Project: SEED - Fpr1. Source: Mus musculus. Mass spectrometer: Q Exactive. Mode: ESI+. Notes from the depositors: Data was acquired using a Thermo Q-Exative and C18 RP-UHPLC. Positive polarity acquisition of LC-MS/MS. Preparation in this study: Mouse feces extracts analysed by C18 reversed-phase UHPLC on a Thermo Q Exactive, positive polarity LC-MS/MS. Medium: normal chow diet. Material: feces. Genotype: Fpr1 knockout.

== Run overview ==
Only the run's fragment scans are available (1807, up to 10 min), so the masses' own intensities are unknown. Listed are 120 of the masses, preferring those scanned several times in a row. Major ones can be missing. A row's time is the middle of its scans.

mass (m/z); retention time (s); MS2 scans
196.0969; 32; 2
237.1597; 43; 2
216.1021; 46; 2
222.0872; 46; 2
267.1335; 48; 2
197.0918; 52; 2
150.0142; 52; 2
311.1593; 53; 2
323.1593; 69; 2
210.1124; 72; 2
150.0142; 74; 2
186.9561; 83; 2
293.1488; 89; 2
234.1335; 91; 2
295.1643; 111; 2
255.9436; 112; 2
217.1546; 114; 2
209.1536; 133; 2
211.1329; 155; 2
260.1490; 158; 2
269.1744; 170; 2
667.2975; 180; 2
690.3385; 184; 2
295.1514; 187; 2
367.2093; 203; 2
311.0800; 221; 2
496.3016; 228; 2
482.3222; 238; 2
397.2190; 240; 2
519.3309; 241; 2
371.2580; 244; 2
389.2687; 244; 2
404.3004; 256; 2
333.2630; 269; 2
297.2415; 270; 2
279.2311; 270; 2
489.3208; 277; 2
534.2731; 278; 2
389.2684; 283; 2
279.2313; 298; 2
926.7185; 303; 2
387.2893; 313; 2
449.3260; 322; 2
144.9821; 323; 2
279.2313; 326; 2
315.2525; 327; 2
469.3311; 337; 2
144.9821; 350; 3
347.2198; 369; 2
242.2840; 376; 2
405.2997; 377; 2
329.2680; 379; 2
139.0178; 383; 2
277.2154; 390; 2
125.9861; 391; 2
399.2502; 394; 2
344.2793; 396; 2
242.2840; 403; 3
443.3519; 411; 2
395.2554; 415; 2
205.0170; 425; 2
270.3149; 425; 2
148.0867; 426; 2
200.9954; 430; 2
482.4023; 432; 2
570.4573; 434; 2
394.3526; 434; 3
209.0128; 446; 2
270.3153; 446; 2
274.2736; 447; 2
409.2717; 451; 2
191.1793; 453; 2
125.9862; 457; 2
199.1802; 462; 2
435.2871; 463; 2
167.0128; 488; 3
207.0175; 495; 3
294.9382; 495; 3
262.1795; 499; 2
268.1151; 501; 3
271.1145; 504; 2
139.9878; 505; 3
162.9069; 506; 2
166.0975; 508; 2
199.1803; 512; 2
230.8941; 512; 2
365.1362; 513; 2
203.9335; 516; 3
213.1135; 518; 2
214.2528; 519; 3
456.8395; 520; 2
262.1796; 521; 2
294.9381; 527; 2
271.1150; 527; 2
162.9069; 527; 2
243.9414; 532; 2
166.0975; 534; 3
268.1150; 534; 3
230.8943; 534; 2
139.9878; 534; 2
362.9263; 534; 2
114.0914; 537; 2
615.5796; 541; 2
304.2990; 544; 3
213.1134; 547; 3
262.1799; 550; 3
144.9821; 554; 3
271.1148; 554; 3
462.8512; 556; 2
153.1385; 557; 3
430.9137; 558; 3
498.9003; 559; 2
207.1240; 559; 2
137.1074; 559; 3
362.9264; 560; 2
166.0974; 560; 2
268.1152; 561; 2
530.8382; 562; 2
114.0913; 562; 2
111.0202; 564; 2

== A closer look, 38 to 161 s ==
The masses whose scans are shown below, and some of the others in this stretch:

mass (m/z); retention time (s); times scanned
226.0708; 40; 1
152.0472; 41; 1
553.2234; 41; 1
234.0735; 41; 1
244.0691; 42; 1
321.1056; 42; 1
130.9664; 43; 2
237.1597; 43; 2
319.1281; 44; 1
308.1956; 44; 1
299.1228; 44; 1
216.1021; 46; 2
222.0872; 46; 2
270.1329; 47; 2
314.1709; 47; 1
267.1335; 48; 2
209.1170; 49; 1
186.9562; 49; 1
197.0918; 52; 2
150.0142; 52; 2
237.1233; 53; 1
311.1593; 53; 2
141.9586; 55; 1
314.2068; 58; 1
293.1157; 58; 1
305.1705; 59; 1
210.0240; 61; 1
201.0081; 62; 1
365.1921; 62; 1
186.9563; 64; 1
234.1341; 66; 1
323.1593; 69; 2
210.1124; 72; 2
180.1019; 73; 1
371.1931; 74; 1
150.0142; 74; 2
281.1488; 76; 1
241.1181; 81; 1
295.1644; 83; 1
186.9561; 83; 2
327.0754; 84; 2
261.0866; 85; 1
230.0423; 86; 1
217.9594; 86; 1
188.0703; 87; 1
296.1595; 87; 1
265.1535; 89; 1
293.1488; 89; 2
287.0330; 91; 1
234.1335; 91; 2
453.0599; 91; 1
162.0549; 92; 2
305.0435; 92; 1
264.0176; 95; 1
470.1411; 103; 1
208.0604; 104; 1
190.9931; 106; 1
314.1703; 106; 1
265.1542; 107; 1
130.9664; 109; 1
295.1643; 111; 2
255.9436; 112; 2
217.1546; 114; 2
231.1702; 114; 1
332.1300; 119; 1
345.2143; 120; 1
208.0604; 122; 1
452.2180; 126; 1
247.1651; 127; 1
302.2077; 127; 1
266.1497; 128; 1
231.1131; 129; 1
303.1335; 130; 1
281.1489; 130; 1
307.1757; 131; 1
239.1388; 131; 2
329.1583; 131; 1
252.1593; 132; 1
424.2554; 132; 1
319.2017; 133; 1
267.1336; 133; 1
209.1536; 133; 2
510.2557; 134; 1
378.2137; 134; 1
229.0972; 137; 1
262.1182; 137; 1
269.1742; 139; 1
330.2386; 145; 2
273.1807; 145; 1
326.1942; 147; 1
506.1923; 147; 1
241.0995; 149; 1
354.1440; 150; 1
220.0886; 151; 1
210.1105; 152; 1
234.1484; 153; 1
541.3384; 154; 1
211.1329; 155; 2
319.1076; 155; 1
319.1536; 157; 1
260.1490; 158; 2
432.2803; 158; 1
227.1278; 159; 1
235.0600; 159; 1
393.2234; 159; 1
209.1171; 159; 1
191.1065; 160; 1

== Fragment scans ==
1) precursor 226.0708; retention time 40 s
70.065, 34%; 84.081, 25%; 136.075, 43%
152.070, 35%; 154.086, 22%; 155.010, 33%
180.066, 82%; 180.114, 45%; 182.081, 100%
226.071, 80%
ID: Ion C10H12NO5+, likely [M+H]+ of C10H11NO5; structure open.
Peak assignments:
- 226.071: C10H12NO5+ (precursor)
- 182.081: C9H12NO3+ (loss of CO2)
- 180.066: C9H10NO3+ (loss of CH2O2)
- 154.086: C8H12NO2+ (loss of C2O3)
- 152.070: C8H10NO2+ (loss of C2H2O3)
- 136.075: C8H10NO+ (loss of C2H2O4)
- 70.065: C4H8N+

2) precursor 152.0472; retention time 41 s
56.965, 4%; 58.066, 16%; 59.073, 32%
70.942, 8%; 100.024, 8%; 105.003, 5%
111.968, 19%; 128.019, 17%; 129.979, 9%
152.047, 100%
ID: Fragments with one fitting formula: 58.066 C3H8N+.

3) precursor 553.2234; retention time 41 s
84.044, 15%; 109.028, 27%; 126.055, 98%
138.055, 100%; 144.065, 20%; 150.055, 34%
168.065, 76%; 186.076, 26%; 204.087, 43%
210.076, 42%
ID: Ion C22H37N2O14+, likely [M+H]+ of C22H36N2O14; structure open. Class: Organooxygen compounds.
Structure candidates for C22H36N2O14 [M+H]+, most likely first:
- COC(=O)C(C)OC1C(NC(C)=O)C(O)OC(COC(C)=O)C1OC1OC(CO)C(O)C(O)C1NC(C)=O (in silico): 15%
- other: 85%
Peak assignments:
- 210.076: C10H12NO4+
- 204.087: C8H14NO5+
- 186.076: C8H12NO4+
- 168.065: C8H10NO3+
- 150.055: C8H8NO2+
- 144.065: C6H10NO3+
- 138.055: C7H8NO2+
- 126.055: C6H8NO2+
- 109.028: C6H5O2+
- 84.044: C4H6NO+

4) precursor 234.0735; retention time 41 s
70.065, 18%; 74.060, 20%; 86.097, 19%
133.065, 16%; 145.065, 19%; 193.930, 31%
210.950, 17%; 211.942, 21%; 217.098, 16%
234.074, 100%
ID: Tentative composition C10H13NNaO4+. Another ion of the same compound would help confirm this.

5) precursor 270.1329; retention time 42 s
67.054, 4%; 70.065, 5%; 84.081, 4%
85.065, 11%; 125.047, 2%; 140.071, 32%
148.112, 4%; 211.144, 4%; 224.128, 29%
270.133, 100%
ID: Tentative composition C13H20NO5+.
Peak assignments:
- 270.133: C13H20NO5+ (precursor)
- 224.128: C12H18NO3+ (loss of CH2O2)
- 148.112: C10H14N+
- 140.071: C7H10NO2+
- 85.065: C5H9O+
- 84.081: C5H10N+
- 70.065: C4H8N+
- 67.054: C5H7+

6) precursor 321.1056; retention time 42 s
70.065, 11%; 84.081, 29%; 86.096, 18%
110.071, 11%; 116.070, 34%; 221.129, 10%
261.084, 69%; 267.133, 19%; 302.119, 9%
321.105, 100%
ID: The ion is C13H18N2NaO6+. Another ion of the same compound would help confirm this.
Peak assignments:
- 321.105: C13H18N2NaO6+ (precursor)
- 261.084: C11H14N2NaO4+ (loss of C2H4O2)
- 116.070: C5H10NO2+
- 86.096: C5H12N+
- 84.081: C5H10N+
- 70.065: C4H8N+

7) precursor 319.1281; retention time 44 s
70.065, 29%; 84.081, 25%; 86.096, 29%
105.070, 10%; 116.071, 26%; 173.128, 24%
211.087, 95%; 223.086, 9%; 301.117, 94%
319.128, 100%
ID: Ion C16H19N2O5+, likely [M+H]+ of C16H18N2O5; structure open.
Structure candidates for C16H18N2O5 [M+H]+, most likely first:
- 1-(9H-pyrido[3,4-b]indol-1-yl)pentane-1,2,3,4,5-pentol, OCC(O)C(O)C(O)C(O)c1nccc2c1[nH]c1ccccc12 (in silico): 11%
- OCc1cc2c([nH]c3ccccc32)c(C(O)C(O)C(O)CO)n1: 6%
- 1-(1H-perimidin-2-yl)pentane-1,2,3,4,5-pentol, OCC(O)C(O)C(O)C(O)C1=Nc2cccc3cccc(c23)N1: 4%
- other: 79%
Peak assignments:
- 319.128: C16H19N2O5+ (precursor)
- 301.117: C16H17N2O4+ (loss of H2O)
- 223.086: C14H11N2O+
- 211.087: C13H11N2O+
- 116.071: C5H10NO2+
- 105.070: C8H9+
- 86.096: C5H12N+
- 84.081: C5H10N+
- 70.065: C4H8N+

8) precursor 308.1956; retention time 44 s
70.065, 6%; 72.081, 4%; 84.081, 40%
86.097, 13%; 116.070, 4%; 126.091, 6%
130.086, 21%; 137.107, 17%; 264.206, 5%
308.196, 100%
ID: The ion is C16H26N3O3+. Class: Carboxylic acids and derivatives.
Structure candidates for C16H25N3O3 [M+H]+, most likely first:
- CC(=O)NC(CCCCn1c(C)nc2c1CCCC2)C(=O)O (in silico): 9%
- CC(=O)NC(CCCCn1ccnc1C1CCCC1)C(=O)O (in silico): 4%
- other: 87%
Peak assignments:
- 308.196: C16H26N3O3+ (precursor)
- 264.206: C15H26N3O+ (loss of CO2)
- 137.107: C8H13N2+
- 130.086: C6H12NO2+
- 126.091: C7H12NO+
- 116.070: C5H10NO2+
- 86.097: C5H12N+
- 84.081: C5H10N+
- 72.081: C4H10N+
- 70.065: C4H8N+

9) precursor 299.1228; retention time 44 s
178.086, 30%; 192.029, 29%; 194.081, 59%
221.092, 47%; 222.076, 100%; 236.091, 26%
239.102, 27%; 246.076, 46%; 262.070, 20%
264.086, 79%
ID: The ion is C13H19N2O6+.
Peak assignments:
- 264.086: C13H14NO5+ (loss of H2O + NH3)
- 246.076: C13H12NO4+ (loss of 2 H2O + NH3)
- 239.102: C11H15N2O4+ (loss of C2H4O2)
- 236.091: C12H14NO4+ (loss of CH5NO2)
- 222.076: C11H12NO4+ (loss of C2H7NO2)
- 221.092: C11H13N2O3+ (loss of C2H6O3)
- 194.081: C10H12NO3+
- 178.086: C10H12NO2+

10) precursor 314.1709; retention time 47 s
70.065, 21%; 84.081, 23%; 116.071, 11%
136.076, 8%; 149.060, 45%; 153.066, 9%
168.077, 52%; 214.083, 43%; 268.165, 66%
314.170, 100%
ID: Tentative composition C14H24N3O5+. Another ion of the same compound would help confirm this.
Peak assignments:
- 314.170: C14H24N3O5+ (precursor)
- 268.165: C13H22N3O3+ (loss of CH2O2)
- 214.083: C8H12N3O4+
- 168.077: C7H10N3O2+
- 153.066: C7H9N2O2+
- 149.060: C9H9O2+
- 136.076: C8H10NO+
- 116.071: C5H10NO2+
- 84.081: C5H10N+
- 70.065: C4H8N+

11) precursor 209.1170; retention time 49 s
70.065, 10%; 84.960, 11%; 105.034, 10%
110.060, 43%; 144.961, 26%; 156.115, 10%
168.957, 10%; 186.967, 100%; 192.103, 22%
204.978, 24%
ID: Fragments with one fitting formula: 70.065 C4H8N+.

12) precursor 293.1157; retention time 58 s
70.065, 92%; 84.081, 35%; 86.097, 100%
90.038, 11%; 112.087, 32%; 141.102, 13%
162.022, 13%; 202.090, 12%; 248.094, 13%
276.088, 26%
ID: C11H21N2O5S+ fits the precursor's mass; [M+H]+ of C11H20N2O5S. Structure not assigned.
Peak assignments:
- 248.094: C10H18NO4S+ (loss of CH3NO)
- 202.090: C9H16NO2S+ (loss of C2H5NO3)
- 162.022: C5H8NO3S+
- 141.102: C7H13N2O+
- 90.038: C3H8NS+
- 86.097: C5H12N+
- 84.081: C5H10N+
- 70.065: C4H8N+

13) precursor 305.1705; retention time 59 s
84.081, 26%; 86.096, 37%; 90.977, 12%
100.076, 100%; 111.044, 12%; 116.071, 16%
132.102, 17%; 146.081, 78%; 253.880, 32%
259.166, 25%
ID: Ion C13H25N2O6+, likely [M+H]+ of C13H24N2O6; structure open. Class: Carboxylic acids and derivatives.
Structure candidates for C13H24N2O6 [M+H]+, most likely first:
- CCC(C)C(NC(=O)C(NC(C)C(=O)O)C(C)O)C(=O)O (in silico): 5%
- CCC(C)C(NC(=O)C(C)NC(C(=O)O)C(C)O)C(=O)O (in silico): 5%
- other: 90%
Peak assignments:
- 259.166: C12H23N2O4+ (loss of CH2O2)
- 146.081: C6H12NO3+
- 132.102: C6H14NO2+
- 116.071: C5H10NO2+
- 111.044: C6H7O2+
- 100.076: C5H10NO+
- 86.096: C5H12N+
- 84.081: C5H10N+

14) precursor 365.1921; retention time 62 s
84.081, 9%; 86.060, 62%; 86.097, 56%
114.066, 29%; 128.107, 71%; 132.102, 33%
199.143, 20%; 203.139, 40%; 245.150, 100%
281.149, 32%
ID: Ion C15H29N2O8+, likely [M+H]+ of C15H28N2O8; structure open. Class: Carboxylic acids and derivatives.
Peak assignments:
- 281.149: C14H21N2O4+
- 245.150: C11H21N2O4+
- 203.139: C9H19N2O3+
- 199.143: C10H19N2O2+
- 132.102: C6H14NO2+
- 128.107: C7H14NO+
- 86.097: C5H12N+
- 86.060: C4H8NO+
- 84.081: C5H10N+

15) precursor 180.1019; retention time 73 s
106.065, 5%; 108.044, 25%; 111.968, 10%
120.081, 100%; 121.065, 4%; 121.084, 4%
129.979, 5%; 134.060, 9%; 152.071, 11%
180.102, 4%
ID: Ion C10H14NO2+, likely [M+H]+ of C10H13NO2; structure open.
Structure candidates for C10H13NO2 [M+H]+, most likely first:
- N-[4-(2-hydroxyethyl)phenyl]acetamide, CC(=O)Nc1ccc(CCO)cc1: 6%
- Methyl l-phenylalaninate, COC(=O)C(N)Cc1ccccc1: 4%
- other: 90%
Peak assignments:
- 180.102: C10H14NO2+ (precursor)
- 152.071: C8H10NO2+ (loss of C2H4)
- 134.060: C8H8NO+ (loss of C2H6O)
- 120.081: C8H10N+ (loss of C2H4O2)
- 108.044: C6H6NO+ (loss of C4H8O)
- 106.065: C7H8N+ (loss of C3H6O2)

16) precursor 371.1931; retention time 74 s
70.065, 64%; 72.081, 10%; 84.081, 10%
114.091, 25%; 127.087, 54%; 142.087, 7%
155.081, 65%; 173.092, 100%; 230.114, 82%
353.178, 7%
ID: Fragments with one fitting formula: 173.092 C7H13N2O3+, 142.087 C7H12NO2+, 127.087 C6H11N2O+, 114.091 C6H12NO+, 84.081 C5H10N+, 72.081 C4H10N+, 70.065 C4H8N+.

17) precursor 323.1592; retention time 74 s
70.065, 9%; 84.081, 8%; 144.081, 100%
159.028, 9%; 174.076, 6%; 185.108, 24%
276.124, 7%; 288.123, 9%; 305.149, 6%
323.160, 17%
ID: Ion C16H23N2O5+, likely [M+H]+ of C16H22N2O5; structure open.
Peak assignments:
- 323.160: C16H23N2O5+ (precursor)
- 305.149: C16H21N2O4+ (loss of H2O)
- 288.123: C16H18NO4+ (loss of H2O + NH3)
- 276.124: C15H18NO4+ (loss of CH5NO)
- 185.108: C12H13N2+
- 174.076: C7H12NO4+
- 159.028: C6H7O5+
- 144.081: C10H10N+
- 84.081: C5H10N+
- 70.065: C4H8N+

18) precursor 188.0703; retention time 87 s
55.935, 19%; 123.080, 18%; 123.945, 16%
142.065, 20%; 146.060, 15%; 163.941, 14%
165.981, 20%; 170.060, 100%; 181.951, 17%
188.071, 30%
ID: The ion is C11H10NO2+.
Peak assignments:
- 188.071: C11H10NO2+ (precursor)
- 170.060: C11H8NO+ (loss of H2O)
- 146.060: C9H8NO+ (loss of C2H2O)
- 142.065: C10H8N+ (loss of CH2O2)

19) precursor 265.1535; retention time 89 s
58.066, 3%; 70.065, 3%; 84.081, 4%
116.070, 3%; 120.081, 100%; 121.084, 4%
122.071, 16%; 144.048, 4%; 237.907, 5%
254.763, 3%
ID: [M+H]+ of C14H20N2O3; probably Phenylalanylvaline, CC(C)C(NC(=O)C(N)Cc1ccccc1)C(=O)O or a near isomer. Class: Carboxylic acids and derivatives.
Peak assignments:
- 120.081: C8H10N+

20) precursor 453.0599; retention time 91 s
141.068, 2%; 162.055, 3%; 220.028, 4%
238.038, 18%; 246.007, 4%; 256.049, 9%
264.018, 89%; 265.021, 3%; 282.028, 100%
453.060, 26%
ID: Best formula C18H16N2O10S as [M+H]+; not identified further.
Peak assignments:
- 453.060: C18H17N2O10S+ (precursor)
- 282.028: C8H12NO8S+
- 264.018: C8H10NO7S+

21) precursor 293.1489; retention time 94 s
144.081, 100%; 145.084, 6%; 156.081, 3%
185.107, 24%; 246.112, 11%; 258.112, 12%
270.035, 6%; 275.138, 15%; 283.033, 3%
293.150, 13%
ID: Ion C15H21N2O4+, likely [M+H]+ of C15H20N2O4; structure open.
Structure candidates for C15H20N2O4 [M+H]+, most likely first:
- 2-[2-(1H-indol-3-yl)ethylamino]oxane-3,4,5-triol, OC1COC(NCCc2c[nH]c3ccccc23)C(O)C1O: 8%
- OCC(O)C(O)C(O)C1NCCc2c1[nH]c1ccccc21 (in silico): 8%
- other: 84%
Peak assignments:
- 293.150: C15H21N2O4+ (precursor)
- 275.138: C15H19N2O3+ (loss of H2O)
- 258.112: C15H16NO3+ (loss of H2O + NH3)
- 246.112: C14H16NO3+ (loss of CH5NO)
- 185.107: C12H13N2+
- 144.081: C10H10N+

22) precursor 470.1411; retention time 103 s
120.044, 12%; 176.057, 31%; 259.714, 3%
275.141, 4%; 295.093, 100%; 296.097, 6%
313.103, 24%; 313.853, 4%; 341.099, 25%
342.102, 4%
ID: Ion C20H20N7O7+, likely [M+H]+ of C20H19N7O7; structure open. Class: Carboxylic acids and derivatives.
Structure candidates for C20H19N7O7 [M+H]+, most likely first:
- N=c1nc(O)c2nc(CN(C=O)c3ccc(C(=O)NC(CCC(=O)O)C(=O)O)cc3)cnc2[nH]1: 45%
- other: 55%
Peak assignments:
- 341.099: C15H13N6O4+
- 176.057: C7H6N5O+
- 120.044: C7H6NO+

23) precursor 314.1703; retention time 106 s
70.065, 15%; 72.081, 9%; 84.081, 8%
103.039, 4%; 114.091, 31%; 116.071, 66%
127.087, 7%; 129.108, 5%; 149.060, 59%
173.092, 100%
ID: Ion C14H24N3O5+, likely [M+H]+ of C14H23N3O5; structure open. Class: Polypeptides.
Structure candidates for C14H23N3O5 [M+H]+, most likely first:
- CC(=O)NC(C(=O)NCC(=O)N1CCCC1C(=O)O)C(C)C (in silico): 17%
- other: 83%
Peak assignments:
- 173.092: C7H13N2O3+
- 149.060: C9H9O2+
- 127.087: C6H11N2O+
- 116.071: C5H10NO2+
- 114.091: C6H12NO+
- 103.039: C4H7O3+
- 84.081: C5H10N+
- 72.081: C4H10N+
- 70.065: C4H8N+

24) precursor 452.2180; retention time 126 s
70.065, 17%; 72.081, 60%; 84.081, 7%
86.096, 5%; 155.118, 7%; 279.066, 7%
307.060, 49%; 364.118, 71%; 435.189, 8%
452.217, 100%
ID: Formula only (level 4): C25H29N3O5, [M+H]+.
Peak assignments:
- 452.217: C25H30N3O5+ (precursor)
- 435.189: C25H27N2O5+ (loss of NH3)
- 364.118: C21H18NO5+ (loss of C4H12N2)
- 307.060: C18H11O5+
- 279.066: C17H11O4+
- 155.118: C8H15N2O+
- 86.096: C5H12N+
- 84.081: C5H10N+
- 72.081: C4H10N+
- 70.065: C4H8N+

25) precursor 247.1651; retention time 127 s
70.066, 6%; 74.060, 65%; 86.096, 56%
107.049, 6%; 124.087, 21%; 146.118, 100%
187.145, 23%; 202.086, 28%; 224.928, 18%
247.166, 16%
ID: Ion C11H23N2O4+, likely [M+H]+ of C11H22N2O4; structure open. Class: Carboxylic acids and derivatives.
Structure candidates for C11H22N2O4 [M+H]+, most likely first:
- COC(=O)C(CC(C)C)NC(=O)C(N)C(C)O (in silico): 10%
- CCC(C)C(NC(=O)C(N)C(C)O)C(=O)OC (in silico): 3%
- other: 87%
Peak assignments:
- 247.166: C11H23N2O4+ (precursor)
- 187.145: C9H19N2O2+ (loss of C2H4O2)
- 146.118: C7H16NO2+
- 107.049: C7H7O+
- 86.096: C5H12N+
- 74.060: C3H8NO+
- 70.066: C4H8N+

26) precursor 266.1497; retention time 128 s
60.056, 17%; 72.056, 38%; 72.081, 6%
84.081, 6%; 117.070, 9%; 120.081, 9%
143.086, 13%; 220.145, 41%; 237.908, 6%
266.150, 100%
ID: Ion C13H20N3O3+, likely [M+H]+ of C13H19N3O3; structure open.
Peak assignments:
- 266.150: C13H20N3O3+ (precursor)
- 220.145: C12H18N3O+ (loss of CH2O2)
- 143.086: C11H11+
- 120.081: C8H10N+
- 117.070: C9H9+
- 84.081: C5H10N+
- 72.081: C4H10N+

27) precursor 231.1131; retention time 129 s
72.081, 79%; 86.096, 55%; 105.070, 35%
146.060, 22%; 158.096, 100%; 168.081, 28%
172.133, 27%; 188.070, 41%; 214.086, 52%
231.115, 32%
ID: The ion is C13H15N2O2+. Class: Harmala alkaloids.
Peak assignments:
- 231.115: C13H15N2O2+ (precursor)
- 214.086: C13H12NO2+ (loss of NH3)
- 188.070: C11H10NO2+ (loss of C2H5N)
- 168.081: C12H10N+ (loss of CH5NO2)
- 158.096: C11H12N+ (loss of C2H3NO2)
- 146.060: C9H8NO+ (loss of C4H7NO)
- 105.070: C8H9+
- 72.081: C4H10N+

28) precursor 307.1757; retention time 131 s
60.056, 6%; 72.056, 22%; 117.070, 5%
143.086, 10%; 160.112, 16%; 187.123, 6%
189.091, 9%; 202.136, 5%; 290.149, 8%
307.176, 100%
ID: Tentative composition C15H23N4O3+.
Peak assignments:
- 307.176: C15H23N4O3+ (precursor)
- 290.149: C15H20N3O3+ (loss of NH3)
- 189.091: C12H13O2+
- 187.123: C12H15N2+
- 160.112: C11H14N+
- 143.086: C11H11+
- 117.070: C9H9+

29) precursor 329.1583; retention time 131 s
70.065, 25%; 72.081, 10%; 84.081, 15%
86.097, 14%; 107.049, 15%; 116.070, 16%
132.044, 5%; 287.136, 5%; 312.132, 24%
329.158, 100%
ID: Tentative composition C15H22N4NaO3+.
Peak assignments:
- 329.158: C15H22N4NaO3+ (precursor)
- 312.132: C15H19N3NaO3+ (loss of NH3)
- 287.136: C14H20N2NaO3+ (loss of CH2N2)
- 132.044: C8H6NO+
- 116.070: C5H10NO2+
- 107.049: C7H7O+
- 86.097: C5H12N+
- 84.081: C5H10N+
- 72.081: C4H10N+
- 70.065: C4H8N+

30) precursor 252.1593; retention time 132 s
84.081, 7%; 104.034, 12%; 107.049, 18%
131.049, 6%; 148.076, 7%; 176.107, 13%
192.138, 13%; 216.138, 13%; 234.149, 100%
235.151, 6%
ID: Ion C14H22NO3+, likely [M+H]+ of C14H21NO3; structure open.
Peak assignments:
- 234.149: C14H20NO2+ (loss of H2O)
- 216.138: C14H18NO+ (loss of 2 H2O)
- 192.138: C12H18NO+ (loss of C2H4O2)
- 176.107: C11H14NO+ (loss of C3H8O2)
- 148.076: C9H10NO+
- 131.049: C9H7O+
- 107.049: C7H7O+
- 104.034: C3H6NO3+
- 84.081: C5H10N+

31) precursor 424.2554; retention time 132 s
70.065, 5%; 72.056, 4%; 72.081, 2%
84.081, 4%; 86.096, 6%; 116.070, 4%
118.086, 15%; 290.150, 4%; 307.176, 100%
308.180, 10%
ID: Tentative composition C20H34N5O5+.
Peak assignments:
- 307.176: C15H23N4O3+
- 118.086: C5H12NO2+
- 116.070: C5H10NO2+
- 86.096: C5H12N+
- 70.065: C4H8N+

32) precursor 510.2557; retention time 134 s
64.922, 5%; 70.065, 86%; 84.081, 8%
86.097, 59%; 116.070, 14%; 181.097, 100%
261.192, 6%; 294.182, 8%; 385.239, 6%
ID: Tentative composition C23H36N5O8+.
Peak assignments:
- 294.182: C15H24N3O3+
- 261.192: C11H25N4O3+
- 181.097: C9H13N2O2+
- 116.070: C5H10NO2+
- 86.097: C5H12N+
- 84.081: C5H10N+
- 70.065: C4H8N+

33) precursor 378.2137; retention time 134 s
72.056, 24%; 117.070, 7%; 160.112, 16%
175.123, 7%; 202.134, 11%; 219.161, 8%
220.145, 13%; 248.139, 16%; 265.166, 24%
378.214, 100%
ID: Tentative composition C18H28N5O4+.
Structure candidates for C18H27N5O4 [M+H]+, most likely first:
- COCC(=O)N1CCc2[nH]cnc2C12CCN(C(=O)C(C)NC(C)=O)CC2: 21%
- COCC(=O)N1CCc2[nH]cnc2C12CCN(C(=O)C1CC(O)CN1)CC2: 5%
- other: 74%
Peak assignments:
- 378.214: C18H28N5O4+ (precursor)
- 265.166: C13H21N4O2+
- 248.139: C13H18N3O2+
- 220.145: C12H18N3O+
- 219.161: C12H19N4+
- 202.134: C12H16N3+
- 175.123: C11H15N2+
- 160.112: C11H14N+
- 117.070: C9H9+

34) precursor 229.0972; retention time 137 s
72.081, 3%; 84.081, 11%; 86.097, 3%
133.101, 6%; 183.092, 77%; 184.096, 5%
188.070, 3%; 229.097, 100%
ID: Tentative composition C13H13N2O2+.
Structure candidates for C13H12N2O2 [M+H]+, most likely first:
- CC1=NC(C(=O)O)Cc2c1[nH]c1ccccc21: 32%
- other: 68%
Peak assignments:
- 229.097: C13H13N2O2+ (precursor)
- 188.070: C11H10NO2+ (loss of C2H3N)
- 183.092: C12H11N2+ (loss of CH2O2)
- 133.101: C10H13+ (loss of C3N2O2)

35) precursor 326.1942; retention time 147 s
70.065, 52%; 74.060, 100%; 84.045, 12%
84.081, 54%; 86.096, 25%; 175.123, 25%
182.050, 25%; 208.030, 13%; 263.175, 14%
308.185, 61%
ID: Fragments with one fitting formula: 86.096 C5H12N+, 84.081 C5H10N+, 84.045 C4H6NO+, 74.060 C3H8NO+, 70.065 C4H8N+.

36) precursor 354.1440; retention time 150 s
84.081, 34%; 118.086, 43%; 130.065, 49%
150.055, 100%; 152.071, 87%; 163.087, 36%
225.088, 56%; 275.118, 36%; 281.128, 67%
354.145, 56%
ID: [M+H]+ of C19H19N3O4; best candidate, uncertain: Cc1ncc(CO)c(C2NC(C(=O)O)Cc3c2[nH]c2ccccc32)c1O.
Structure candidates for C19H19N3O4 [M+H]+, most likely first:
- Cc1ncc(CO)c(C2NC(C(=O)O)Cc3c2[nH]c2ccccc32)c1O: 51%
- other: 49%
Peak assignments:
- 354.145: C19H20N3O4+ (precursor)
- 281.128: C17H17N2O2+ (loss of C2H3NO2)
- 275.118: C18H15N2O+ (loss of CH5NO3)
- 225.088: C10H13N2O4+
- 163.087: C9H11N2O+
- 152.071: C8H10NO2+
- 150.055: C8H8NO2+
- 130.065: C9H8N+
- 118.086: C5H12NO2+
- 84.081: C5H10N+

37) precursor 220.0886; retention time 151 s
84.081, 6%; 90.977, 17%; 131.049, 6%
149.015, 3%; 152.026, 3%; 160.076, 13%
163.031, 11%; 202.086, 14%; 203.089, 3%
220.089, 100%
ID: The ion is C13H15ClN+. Another ion of the same compound would help confirm this.

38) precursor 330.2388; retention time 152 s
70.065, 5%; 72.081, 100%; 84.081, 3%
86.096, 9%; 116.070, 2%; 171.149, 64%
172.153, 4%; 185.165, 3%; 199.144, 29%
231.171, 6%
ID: Ion C16H32N3O4+, likely [M+H]+ of C16H31N3O4; structure open.
Structure candidates for C16H31N3O4 [M+H]+, most likely first:
- Val-Val-Leu, CC(C)CC(NC(=O)C(NC(=O)C(N)C(C)C)C(C)C)C(=O)O: 29%
- Val-Val-Ile, CCC(C)C(NC(=O)C(NC(=O)C(N)C(C)C)C(C)C)C(=O)O: 18%
- other: 53%
Peak assignments:
- 231.171: C11H23N2O3+ (loss of C5H9NO)
- 199.144: C10H19N2O2+
- 171.149: C9H19N2O+
- 86.096: C5H12N+
- 72.081: C4H10N+
- 70.065: C4H8N+

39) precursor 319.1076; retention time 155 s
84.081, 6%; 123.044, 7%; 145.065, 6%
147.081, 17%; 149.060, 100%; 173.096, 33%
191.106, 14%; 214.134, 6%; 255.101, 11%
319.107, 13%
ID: Candidate ion formulas, none certain: C19H15N2O3+ 0.50. Top candidate: [M+H]+ of C19H14N2O3. Assuming C19H15N2O3+: assigned product ions: 149.060 C9H9O2+, 145.065 C10H9O+, 123.044 C7H7O2+.

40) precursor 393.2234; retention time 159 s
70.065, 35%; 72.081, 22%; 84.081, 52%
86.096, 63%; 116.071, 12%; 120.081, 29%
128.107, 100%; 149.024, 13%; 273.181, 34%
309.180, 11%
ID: Fragments with one fitting formula: 128.107 C7H14NO+, 120.081 C8H10N+, 116.071 C5H10NO2+, 86.096 C5H12N+, 84.081 C5H10N+, 72.081 C4H10N+, 70.065 C4H8N+. Candidate ion formulas, none certain: C17H33N2O8+ 0.34.

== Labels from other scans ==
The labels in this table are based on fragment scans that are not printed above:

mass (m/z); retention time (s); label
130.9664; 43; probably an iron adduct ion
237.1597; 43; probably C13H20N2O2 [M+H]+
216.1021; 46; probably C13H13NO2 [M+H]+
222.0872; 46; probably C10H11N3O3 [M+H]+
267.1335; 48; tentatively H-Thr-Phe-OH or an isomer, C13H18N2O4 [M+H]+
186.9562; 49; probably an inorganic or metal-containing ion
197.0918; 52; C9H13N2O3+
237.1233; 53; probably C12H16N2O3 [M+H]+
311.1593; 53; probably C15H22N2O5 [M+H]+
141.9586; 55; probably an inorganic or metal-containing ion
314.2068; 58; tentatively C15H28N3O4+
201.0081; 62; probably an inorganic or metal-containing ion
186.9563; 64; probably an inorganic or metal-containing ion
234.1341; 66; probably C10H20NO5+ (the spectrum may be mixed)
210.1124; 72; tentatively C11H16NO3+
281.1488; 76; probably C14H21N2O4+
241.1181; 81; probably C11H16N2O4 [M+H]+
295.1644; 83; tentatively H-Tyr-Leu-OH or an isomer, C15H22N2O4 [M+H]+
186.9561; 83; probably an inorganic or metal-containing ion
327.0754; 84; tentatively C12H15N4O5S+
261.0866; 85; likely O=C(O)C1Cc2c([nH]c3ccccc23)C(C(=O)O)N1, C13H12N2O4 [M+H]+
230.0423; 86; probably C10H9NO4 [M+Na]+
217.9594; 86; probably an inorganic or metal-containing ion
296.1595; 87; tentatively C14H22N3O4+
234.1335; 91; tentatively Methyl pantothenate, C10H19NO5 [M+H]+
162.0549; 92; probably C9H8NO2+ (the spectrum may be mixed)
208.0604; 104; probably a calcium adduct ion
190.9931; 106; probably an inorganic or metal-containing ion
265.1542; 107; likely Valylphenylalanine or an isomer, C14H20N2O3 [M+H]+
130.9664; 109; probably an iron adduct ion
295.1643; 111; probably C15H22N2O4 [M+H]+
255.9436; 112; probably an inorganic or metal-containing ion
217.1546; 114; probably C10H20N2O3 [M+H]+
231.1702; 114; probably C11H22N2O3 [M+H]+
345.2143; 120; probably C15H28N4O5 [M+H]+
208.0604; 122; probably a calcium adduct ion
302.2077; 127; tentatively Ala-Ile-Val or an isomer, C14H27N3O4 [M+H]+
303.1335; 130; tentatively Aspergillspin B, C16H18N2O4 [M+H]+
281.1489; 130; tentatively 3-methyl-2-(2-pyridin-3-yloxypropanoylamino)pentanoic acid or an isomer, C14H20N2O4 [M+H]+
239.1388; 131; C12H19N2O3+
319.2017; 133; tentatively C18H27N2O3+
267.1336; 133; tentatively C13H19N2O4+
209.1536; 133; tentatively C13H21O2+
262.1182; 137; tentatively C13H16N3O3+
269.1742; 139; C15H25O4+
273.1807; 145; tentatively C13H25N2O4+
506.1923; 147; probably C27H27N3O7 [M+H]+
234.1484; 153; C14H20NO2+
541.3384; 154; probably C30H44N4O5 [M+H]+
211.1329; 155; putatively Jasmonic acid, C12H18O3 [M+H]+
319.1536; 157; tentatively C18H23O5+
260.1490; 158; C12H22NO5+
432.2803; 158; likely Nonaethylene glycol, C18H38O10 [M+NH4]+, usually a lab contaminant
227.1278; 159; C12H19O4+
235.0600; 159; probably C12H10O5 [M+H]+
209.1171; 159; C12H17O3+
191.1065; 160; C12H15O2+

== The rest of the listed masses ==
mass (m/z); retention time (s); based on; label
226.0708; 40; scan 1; probably C10H11NO5 [M+H]+
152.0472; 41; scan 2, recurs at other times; no label (perhaps background, or a peak's tail)
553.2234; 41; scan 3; probably C22H36N2O14 [M+H]+
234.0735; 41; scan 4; tentatively C10H13NNaO4+
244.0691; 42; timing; probably [M+Na]+ of the molecule that gives 222.0872 (C10H11N3O3)
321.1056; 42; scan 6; probably C13H18N2NaO6+
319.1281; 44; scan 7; probably C16H18N2O5 [M+H]+
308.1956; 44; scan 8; C16H26N3O3+
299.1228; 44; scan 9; C13H19N2O6+
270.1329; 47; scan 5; tentatively C13H20NO5+
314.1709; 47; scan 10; tentatively C14H24N3O5+
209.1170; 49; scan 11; no label
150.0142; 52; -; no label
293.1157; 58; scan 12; probably C11H20N2O5S [M+H]+
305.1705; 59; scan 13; probably C13H24N2O6 [M+H]+
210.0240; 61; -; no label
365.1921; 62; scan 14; probably C15H28N2O8 [M+H]+
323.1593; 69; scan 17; probably C16H22N2O5 [M+H]+
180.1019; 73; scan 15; probably C10H13NO2 [M+H]+
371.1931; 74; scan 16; no label
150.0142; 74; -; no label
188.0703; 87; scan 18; C11H10NO2+
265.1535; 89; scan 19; likely Phenylalanylvaline or an isomer, C14H20N2O3 [M+H]+
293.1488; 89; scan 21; probably C15H20N2O4 [M+H]+
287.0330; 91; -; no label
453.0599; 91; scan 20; probably C18H16N2O10S [M+H]+
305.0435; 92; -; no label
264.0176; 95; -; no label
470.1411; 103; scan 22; probably C20H19N7O7 [M+H]+
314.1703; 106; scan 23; probably C14H23N3O5 [M+H]+
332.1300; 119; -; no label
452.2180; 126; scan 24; probably C25H29N3O5 [M+H]+
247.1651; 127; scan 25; probably C11H22N2O4 [M+H]+
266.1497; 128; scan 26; probably C13H19N3O3 [M+H]+
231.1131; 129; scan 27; C13H15N2O2+
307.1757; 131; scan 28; tentatively C15H23N4O3+
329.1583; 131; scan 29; tentatively C15H22N4NaO3+
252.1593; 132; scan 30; probably C14H21NO3 [M+H]+
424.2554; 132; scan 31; tentatively C20H34N5O5+
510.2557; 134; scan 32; tentatively C23H36N5O8+
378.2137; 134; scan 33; tentatively C18H28N5O4+
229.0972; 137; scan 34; tentatively C13H13N2O2+
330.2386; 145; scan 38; probably C16H31N3O4 [M+H]+
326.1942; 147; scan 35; no label
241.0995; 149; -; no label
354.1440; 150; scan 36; tentatively Cc1ncc(CO)c(C2NC(C(=O)O)Cc3c2[nH]c2ccccc32)c1O, C19H19N3O4 [M+H]+
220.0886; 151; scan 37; probably C13H15ClN+
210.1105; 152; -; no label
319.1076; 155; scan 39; no label
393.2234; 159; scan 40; no label

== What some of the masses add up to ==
- At 46 s, 2 masses probably come from one molecule, C10H11N3O3: 222.0872 [M+H]+ and 244.0691 [M+Na]+.